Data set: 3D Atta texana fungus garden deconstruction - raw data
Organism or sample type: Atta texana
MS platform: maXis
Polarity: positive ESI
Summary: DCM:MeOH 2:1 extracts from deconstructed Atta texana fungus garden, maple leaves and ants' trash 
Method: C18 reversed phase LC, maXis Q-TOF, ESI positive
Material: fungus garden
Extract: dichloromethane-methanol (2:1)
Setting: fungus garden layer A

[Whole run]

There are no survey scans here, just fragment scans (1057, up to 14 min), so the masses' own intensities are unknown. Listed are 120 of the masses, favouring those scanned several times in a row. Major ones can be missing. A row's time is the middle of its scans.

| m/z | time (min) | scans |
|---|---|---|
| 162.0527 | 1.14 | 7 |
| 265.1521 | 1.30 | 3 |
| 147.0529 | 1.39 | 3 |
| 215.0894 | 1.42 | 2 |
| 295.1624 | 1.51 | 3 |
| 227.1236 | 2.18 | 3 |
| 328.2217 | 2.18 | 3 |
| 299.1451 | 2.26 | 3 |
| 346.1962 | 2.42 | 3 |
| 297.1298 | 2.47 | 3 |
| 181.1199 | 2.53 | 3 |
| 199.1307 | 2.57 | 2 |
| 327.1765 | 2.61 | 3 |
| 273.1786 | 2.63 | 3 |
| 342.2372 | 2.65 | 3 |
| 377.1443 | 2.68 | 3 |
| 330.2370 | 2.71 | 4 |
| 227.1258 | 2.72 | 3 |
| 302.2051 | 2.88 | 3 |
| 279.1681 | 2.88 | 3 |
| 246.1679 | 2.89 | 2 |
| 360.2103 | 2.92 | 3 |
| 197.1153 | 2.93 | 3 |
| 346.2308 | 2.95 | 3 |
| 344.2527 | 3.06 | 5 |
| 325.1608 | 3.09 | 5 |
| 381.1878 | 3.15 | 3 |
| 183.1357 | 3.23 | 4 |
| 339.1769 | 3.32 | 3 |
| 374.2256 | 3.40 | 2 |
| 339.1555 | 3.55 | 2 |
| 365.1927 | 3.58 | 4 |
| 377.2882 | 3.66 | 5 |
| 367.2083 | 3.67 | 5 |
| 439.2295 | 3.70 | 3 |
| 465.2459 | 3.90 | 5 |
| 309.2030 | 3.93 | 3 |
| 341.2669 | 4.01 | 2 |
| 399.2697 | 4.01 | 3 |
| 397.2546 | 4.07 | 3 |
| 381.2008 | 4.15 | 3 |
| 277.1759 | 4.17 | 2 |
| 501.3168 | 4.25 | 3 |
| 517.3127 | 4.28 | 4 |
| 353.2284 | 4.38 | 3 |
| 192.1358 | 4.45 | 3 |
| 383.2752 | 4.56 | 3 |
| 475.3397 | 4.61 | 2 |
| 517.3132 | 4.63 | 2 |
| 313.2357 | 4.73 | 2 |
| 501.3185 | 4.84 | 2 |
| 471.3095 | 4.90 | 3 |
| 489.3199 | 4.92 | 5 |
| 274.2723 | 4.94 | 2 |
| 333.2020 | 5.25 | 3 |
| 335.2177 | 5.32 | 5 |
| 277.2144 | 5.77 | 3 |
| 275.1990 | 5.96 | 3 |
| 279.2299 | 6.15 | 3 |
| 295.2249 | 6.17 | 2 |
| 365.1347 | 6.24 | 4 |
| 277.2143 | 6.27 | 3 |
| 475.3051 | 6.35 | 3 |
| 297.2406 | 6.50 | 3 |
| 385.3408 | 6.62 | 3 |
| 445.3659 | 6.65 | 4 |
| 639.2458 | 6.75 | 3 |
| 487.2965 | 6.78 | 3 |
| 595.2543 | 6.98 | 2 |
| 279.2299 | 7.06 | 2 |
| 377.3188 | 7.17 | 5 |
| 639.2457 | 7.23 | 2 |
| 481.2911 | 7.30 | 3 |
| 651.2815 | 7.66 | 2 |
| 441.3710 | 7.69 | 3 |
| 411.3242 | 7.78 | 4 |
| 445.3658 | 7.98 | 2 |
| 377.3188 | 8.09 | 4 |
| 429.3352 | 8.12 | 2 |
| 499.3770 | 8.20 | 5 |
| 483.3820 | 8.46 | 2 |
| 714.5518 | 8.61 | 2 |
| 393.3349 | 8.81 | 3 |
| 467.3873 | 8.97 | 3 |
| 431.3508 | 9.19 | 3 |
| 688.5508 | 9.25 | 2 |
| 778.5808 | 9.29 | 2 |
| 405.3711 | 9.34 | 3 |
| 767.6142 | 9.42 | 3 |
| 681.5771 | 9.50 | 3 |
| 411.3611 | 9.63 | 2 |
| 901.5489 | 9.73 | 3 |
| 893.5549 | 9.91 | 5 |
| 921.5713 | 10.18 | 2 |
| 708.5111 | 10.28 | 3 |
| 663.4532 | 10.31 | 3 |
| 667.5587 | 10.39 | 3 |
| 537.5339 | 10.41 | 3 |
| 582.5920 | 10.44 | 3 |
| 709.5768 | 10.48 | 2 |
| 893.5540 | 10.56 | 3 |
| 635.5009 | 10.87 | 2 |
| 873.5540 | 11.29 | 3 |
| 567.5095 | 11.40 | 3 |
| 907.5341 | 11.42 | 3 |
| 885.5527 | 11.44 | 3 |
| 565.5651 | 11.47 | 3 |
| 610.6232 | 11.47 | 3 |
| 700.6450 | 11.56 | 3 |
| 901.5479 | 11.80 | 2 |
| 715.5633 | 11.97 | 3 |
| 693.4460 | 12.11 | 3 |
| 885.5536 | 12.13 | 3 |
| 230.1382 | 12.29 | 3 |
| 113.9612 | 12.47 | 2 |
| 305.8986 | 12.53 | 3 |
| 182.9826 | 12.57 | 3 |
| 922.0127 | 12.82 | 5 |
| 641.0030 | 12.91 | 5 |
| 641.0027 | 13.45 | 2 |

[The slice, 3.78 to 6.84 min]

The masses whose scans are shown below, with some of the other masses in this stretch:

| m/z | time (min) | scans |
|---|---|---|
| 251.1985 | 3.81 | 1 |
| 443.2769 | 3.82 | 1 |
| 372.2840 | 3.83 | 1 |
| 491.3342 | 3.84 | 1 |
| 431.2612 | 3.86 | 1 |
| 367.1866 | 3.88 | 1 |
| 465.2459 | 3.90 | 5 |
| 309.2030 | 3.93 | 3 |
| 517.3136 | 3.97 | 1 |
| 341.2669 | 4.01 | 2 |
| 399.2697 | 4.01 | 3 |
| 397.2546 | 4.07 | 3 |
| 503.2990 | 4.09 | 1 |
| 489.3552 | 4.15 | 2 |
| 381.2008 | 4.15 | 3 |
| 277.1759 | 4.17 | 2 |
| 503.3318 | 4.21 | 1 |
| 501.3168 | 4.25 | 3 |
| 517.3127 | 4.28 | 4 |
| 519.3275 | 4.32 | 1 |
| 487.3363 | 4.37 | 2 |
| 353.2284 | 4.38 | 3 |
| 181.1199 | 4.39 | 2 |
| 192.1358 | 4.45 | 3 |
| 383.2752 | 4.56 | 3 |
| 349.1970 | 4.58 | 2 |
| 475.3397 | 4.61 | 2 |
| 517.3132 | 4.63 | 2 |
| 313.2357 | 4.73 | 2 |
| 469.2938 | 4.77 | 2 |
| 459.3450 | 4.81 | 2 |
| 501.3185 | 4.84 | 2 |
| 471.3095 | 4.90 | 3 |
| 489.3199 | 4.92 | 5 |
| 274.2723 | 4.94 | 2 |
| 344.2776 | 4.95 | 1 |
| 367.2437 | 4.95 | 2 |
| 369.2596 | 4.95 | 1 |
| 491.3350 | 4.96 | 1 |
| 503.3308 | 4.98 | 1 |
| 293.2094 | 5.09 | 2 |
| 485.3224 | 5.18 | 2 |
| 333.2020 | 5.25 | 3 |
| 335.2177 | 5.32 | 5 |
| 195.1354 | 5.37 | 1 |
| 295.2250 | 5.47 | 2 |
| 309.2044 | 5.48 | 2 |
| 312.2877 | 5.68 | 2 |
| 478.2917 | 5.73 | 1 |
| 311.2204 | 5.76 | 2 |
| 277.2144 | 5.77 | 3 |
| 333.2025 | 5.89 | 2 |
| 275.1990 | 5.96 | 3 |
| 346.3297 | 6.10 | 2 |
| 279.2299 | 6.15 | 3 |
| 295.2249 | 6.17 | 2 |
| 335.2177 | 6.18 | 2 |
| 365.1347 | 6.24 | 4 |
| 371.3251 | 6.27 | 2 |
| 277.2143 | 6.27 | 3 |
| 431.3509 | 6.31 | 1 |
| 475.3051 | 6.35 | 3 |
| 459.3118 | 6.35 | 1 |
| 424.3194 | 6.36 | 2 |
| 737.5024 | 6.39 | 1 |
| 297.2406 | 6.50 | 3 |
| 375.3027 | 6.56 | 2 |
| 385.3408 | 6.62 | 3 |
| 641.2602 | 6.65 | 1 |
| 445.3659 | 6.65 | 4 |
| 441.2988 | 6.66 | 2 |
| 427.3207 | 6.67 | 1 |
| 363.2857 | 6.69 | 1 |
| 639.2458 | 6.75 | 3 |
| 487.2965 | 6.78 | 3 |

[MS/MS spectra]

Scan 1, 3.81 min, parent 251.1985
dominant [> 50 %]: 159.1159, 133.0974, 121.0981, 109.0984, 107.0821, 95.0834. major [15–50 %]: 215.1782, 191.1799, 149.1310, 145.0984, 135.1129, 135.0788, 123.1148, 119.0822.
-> Losses from the precursor: 2 H2O to 215.1782. Small ions: 135.1129 C5H15N2O2+. No confident formula. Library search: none.

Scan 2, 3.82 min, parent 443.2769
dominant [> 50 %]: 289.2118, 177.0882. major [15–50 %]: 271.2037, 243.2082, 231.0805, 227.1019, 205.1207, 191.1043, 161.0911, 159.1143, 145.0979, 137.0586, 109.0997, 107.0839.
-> Ion formula probably C27H39O5+. A better scan would help confirm this. Much of the strong signal is not assigned to this ion.

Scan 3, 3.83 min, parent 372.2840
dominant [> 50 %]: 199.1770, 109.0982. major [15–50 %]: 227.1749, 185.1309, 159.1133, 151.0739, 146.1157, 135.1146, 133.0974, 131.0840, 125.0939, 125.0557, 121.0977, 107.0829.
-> No confident formula. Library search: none.

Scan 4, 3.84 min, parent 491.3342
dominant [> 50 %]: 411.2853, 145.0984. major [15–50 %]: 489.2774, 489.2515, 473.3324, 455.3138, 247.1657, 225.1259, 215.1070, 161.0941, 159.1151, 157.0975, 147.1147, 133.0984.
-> Ion formula probably C29H47O6+. A better scan would help confirm this. Much of the strong signal is not assigned to this ion.

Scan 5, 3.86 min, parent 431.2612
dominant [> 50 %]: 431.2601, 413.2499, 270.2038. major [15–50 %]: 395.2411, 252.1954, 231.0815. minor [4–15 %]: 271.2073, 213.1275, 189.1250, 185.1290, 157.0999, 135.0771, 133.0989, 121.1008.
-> Likely formula C20H40O8 ([M+Na]+, ion C20H40NaO8+). A better scan would help confirm this.
Assigned peaks:
135.0771 C7H12NaO+
213.1275 C15H17O+
413.2499 C20H38NaO7+ (loss of H2O)
431.2601 C20H40NaO8+ precursor

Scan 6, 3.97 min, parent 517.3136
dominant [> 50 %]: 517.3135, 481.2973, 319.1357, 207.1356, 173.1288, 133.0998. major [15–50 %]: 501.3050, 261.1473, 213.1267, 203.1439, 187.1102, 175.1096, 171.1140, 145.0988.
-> Ion formula probably C28H46NaO7+. A better scan would help confirm this.
Assigned peaks:
175.1096 C10H16NaO+
203.1439 C14H19O+
207.1356 C11H20NaO2+
213.1267 C15H17O+
261.1473 C16H21O3+
517.3135 C28H46NaO7+ precursor

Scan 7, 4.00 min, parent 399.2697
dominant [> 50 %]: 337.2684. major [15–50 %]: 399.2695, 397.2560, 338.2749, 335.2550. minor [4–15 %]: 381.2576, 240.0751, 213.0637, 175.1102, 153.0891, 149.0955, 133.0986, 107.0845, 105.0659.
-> Ion formula probably C20H40NaO6+. A better scan would help confirm this.

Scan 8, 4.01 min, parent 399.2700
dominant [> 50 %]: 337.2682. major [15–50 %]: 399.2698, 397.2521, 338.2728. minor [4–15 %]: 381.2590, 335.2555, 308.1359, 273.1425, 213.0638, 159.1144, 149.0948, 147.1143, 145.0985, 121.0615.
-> Ion formula probably C20H40NaO6+. A better scan would help confirm this.

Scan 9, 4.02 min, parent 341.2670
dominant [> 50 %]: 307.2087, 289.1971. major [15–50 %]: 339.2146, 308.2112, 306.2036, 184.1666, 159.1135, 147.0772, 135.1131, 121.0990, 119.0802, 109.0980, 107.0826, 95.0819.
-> Ion formula probably C20H37O4+. A better scan would help confirm this. Much of the strong signal is not assigned to this ion.

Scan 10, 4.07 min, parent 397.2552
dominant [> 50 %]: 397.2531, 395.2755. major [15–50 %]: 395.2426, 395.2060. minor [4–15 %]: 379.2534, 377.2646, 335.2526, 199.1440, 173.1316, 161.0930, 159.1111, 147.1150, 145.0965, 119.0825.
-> Small ions: 173.1316 C13H17+. No confident formula. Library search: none.

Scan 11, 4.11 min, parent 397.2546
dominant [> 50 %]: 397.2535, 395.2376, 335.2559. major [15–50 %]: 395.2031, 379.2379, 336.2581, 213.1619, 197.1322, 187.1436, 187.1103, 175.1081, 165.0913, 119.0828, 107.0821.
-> No confident formula. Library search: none.

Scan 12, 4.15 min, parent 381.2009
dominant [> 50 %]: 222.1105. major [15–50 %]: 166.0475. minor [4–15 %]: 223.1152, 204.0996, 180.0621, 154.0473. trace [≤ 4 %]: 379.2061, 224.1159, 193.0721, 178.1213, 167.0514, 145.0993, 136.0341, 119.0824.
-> Ranked ion formulas (unconfirmed): C19H29N2O6+ 0.30. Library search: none.

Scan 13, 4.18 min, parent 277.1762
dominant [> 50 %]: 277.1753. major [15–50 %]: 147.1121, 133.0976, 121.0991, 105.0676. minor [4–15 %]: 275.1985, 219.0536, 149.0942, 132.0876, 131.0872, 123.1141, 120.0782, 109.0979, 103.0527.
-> Small ions: 147.1121 C6H15N2O2+. No confident formula. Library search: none.

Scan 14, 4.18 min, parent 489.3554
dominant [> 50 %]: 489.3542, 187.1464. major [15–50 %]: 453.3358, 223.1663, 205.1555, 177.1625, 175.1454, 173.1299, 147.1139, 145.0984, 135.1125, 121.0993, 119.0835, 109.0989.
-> Ion formula C30H49O5+; adduct and structure open. A better scan would help confirm this. Much of the strong signal is not assigned to this ion.

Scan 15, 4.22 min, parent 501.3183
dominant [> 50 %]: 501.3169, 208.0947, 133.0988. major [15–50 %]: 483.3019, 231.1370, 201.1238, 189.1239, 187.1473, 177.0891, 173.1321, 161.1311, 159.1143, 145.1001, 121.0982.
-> Ion formula probably C28H46NaO6+. A better scan would help confirm this.
Assigned peaks:
173.1321 C13H17+
177.0891 C9H14NaO2+
187.1473 C14H19+
189.1239 C11H18NaO+
201.1238 C12H18NaO+
231.1370 C15H19O2+
501.3169 C28H46NaO6+ precursor

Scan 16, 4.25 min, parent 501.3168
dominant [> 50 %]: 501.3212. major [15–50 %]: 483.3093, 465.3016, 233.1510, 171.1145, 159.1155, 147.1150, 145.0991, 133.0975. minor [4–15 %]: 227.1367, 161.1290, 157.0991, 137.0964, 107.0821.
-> Ion formula probably C28H46NaO6+.
Assigned peaks:
137.0964 C9H13O+
233.1510 C13H22NaO2+
483.3093 C28H44NaO5+ (loss of H2O)
501.3212 C28H46NaO6+ precursor

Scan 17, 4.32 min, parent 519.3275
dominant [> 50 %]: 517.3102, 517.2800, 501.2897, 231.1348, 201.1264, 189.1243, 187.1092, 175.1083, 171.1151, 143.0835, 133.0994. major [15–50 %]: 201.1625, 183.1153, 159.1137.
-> Ion formula probably C28H48NaO7+. Another ion of the same compound would help confirm this.
Assigned peaks:
175.1083 C10H16NaO+
187.1092 C11H16NaO+
189.1243 C11H18NaO+
201.1264 C14H17O+
231.1348 C13H20NaO2+

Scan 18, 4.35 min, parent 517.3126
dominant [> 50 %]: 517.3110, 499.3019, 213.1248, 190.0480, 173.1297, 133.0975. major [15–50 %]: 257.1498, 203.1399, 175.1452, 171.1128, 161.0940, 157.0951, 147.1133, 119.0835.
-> Ion formula probably C28H46NaO7+.
Assigned peaks:
161.0940 C9H14NaO+
203.1399 C12H20NaO+
213.1248 C13H18NaO+
257.1498 C15H22NaO2+
499.3019 C28H44NaO6+ (loss of H2O)
517.3110 C28H46NaO7+ precursor

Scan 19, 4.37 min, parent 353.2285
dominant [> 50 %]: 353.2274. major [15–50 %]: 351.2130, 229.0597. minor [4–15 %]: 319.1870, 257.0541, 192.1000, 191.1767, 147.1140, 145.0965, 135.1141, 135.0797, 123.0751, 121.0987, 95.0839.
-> Losses from the precursor: C6H10O5 to 191.1767. No confident formula. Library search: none.

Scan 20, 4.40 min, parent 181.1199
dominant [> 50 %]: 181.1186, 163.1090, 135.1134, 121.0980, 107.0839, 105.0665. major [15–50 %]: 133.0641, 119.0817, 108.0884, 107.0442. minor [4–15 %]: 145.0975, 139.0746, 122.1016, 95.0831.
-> Losses from the precursor: H2O to 163.1090, CH2O2 to 135.1134. Small ions: 119.0817 C4H11N2O2+. No confident formula. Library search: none.

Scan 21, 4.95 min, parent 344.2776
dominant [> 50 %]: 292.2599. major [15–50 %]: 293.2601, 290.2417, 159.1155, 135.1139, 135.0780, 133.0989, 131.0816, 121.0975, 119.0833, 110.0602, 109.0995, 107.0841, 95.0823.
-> Ion formula C19H38NO4+; adduct and structure open. A better scan would help confirm this. Much of the strong signal is not assigned to this ion.

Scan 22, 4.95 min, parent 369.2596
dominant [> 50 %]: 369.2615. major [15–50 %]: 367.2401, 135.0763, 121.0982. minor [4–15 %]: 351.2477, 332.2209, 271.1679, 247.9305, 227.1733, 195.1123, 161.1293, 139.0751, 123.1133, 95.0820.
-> No confident formula. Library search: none.

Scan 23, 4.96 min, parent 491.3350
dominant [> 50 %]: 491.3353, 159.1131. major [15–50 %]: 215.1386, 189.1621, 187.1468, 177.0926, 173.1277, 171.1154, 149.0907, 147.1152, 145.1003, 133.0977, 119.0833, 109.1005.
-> Ion formula probably C29H47O6+. A better scan would help confirm this.

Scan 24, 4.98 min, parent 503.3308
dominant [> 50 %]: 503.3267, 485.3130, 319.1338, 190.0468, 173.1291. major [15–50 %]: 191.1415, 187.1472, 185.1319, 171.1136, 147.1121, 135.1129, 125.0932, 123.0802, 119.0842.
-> Small ions: 147.1121 C6H15N2O2+, 135.1129 C5H15N2O2+. No confident formula. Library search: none.

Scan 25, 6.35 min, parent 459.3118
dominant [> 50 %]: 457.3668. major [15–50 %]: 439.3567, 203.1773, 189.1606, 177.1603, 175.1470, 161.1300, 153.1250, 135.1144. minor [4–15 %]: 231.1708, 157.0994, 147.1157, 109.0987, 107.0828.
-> Ion formula probably C28H43O5+. A better scan would help confirm this. Much of the strong signal is not assigned to this ion.

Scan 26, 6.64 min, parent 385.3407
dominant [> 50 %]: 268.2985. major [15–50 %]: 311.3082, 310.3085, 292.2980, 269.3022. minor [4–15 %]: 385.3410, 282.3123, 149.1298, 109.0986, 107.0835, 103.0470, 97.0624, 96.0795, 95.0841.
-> Ion formula probably C22H45N2O3+. A better scan would help confirm this.
Assigned peaks:
268.2985 C18H38N+ (loss of C4H7NO3)
310.3085 C20H40NO+ (loss of C2H5NO2)
385.3410 C22H45N2O3+ precursor

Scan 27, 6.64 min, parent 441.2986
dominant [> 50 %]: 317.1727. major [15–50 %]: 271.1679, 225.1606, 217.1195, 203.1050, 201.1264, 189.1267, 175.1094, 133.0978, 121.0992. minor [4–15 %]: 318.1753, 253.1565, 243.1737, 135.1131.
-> Ion formula C28H41O4+; adduct and structure open. A better scan would help confirm this.

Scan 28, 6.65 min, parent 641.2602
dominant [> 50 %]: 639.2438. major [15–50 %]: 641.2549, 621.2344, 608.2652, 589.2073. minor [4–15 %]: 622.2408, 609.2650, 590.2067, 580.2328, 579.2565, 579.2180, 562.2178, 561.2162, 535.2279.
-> Ion formula probably C35H37N4O8+.

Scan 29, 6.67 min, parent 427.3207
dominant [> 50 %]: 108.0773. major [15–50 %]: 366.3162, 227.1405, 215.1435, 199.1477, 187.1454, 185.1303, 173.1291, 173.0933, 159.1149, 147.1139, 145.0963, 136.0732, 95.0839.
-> Ion formula probably C28H43O3+. Much of the strong signal is not assigned to this ion.

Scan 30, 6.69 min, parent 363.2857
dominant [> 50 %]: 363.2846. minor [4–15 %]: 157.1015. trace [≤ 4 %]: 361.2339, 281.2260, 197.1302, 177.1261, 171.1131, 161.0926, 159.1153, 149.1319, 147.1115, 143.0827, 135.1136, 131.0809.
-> Small ions: 157.1015 C12H13+, 149.1319 C11H17+, 131.0809 C5H11N2O2+. No confident formula. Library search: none.

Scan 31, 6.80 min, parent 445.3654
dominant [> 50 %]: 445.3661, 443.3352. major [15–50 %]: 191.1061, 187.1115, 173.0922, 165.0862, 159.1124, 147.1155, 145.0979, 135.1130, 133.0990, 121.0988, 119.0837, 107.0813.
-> Ion formula probably C29H49O3+. Much of the strong signal is not assigned to this ion.

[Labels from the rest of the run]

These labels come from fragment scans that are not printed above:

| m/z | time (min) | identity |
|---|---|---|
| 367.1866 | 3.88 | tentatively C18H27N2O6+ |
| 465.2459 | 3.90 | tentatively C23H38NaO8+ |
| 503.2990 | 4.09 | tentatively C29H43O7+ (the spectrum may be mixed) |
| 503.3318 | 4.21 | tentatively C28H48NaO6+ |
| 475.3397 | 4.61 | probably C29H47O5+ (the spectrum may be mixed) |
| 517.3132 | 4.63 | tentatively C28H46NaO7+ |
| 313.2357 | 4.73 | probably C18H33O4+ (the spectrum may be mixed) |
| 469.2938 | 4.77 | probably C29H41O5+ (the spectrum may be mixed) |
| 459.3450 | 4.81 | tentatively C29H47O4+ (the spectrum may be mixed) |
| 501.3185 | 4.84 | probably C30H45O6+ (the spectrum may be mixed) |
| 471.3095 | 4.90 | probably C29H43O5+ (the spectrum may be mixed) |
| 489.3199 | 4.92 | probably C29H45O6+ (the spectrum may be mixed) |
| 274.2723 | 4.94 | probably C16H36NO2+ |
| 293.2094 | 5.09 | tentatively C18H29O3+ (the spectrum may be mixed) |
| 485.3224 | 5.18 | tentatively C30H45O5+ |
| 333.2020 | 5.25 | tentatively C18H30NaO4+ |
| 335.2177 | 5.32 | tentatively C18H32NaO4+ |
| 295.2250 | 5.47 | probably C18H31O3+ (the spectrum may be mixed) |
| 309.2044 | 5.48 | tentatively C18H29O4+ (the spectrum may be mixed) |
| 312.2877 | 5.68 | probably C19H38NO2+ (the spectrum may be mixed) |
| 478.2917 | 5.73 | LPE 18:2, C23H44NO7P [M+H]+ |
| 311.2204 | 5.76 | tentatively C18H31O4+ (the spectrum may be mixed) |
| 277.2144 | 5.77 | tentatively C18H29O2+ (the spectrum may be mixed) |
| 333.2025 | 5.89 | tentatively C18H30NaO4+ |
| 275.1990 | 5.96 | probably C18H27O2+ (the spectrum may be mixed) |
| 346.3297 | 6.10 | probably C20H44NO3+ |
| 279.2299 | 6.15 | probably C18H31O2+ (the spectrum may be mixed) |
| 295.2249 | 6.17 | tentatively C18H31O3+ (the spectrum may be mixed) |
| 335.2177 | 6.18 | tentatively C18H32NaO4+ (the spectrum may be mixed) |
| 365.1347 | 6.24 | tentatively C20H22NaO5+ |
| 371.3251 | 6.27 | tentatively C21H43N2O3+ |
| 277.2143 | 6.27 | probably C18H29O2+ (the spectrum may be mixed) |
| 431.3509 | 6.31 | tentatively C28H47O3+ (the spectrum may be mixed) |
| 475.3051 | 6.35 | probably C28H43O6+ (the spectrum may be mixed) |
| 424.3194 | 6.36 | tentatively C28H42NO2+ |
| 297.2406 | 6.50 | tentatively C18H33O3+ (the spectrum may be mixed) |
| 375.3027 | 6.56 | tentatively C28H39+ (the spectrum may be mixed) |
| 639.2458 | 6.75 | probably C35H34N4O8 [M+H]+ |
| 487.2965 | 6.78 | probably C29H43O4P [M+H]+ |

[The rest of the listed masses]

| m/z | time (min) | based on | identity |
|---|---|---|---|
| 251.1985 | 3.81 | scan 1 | no label |
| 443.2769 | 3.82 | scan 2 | tentatively C27H39O5+ (the spectrum may be mixed) |
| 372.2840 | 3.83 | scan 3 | no label |
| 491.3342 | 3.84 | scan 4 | tentatively C29H47O6+ (the spectrum may be mixed) |
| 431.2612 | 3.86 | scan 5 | probably C20H40O8 [M+Na]+ |
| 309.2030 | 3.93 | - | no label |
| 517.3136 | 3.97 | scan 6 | tentatively C28H46NaO7+ |
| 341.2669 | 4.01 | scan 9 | tentatively C20H37O4+ (the spectrum may be mixed) |
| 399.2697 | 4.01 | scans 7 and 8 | tentatively C20H40NaO6+ |
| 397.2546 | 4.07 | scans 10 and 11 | no label |
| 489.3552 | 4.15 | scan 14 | probably C30H49O5+ (the spectrum may be mixed) |
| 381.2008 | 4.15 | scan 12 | no label |
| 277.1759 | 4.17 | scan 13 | no label |
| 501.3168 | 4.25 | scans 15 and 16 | tentatively C28H46NaO6+ |
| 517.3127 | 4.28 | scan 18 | tentatively C28H46NaO7+ |
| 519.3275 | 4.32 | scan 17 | tentatively C28H48NaO7+ |
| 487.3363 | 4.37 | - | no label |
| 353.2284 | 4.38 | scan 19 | no label |
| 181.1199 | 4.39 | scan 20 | no label |
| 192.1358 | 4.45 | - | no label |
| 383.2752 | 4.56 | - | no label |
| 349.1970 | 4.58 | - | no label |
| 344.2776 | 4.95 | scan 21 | probably C19H38NO4+ (the spectrum may be mixed) |
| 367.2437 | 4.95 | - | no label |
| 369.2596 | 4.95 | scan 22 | no label |
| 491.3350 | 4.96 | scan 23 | tentatively C29H47O6+ |
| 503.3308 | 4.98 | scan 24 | no label |
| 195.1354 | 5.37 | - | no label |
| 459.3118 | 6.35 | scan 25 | tentatively C28H43O5+ (the spectrum may be mixed) |
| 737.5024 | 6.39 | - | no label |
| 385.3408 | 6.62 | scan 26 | tentatively C22H45N2O3+ |
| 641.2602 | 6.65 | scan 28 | tentatively C35H37N4O8+ |
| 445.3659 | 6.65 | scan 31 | tentatively C29H49O3+ (the spectrum may be mixed) |
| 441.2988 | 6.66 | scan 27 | probably C28H41O4+ |
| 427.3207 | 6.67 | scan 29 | tentatively C28H43O3+ (the spectrum may be mixed) |
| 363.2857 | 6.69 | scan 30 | no label |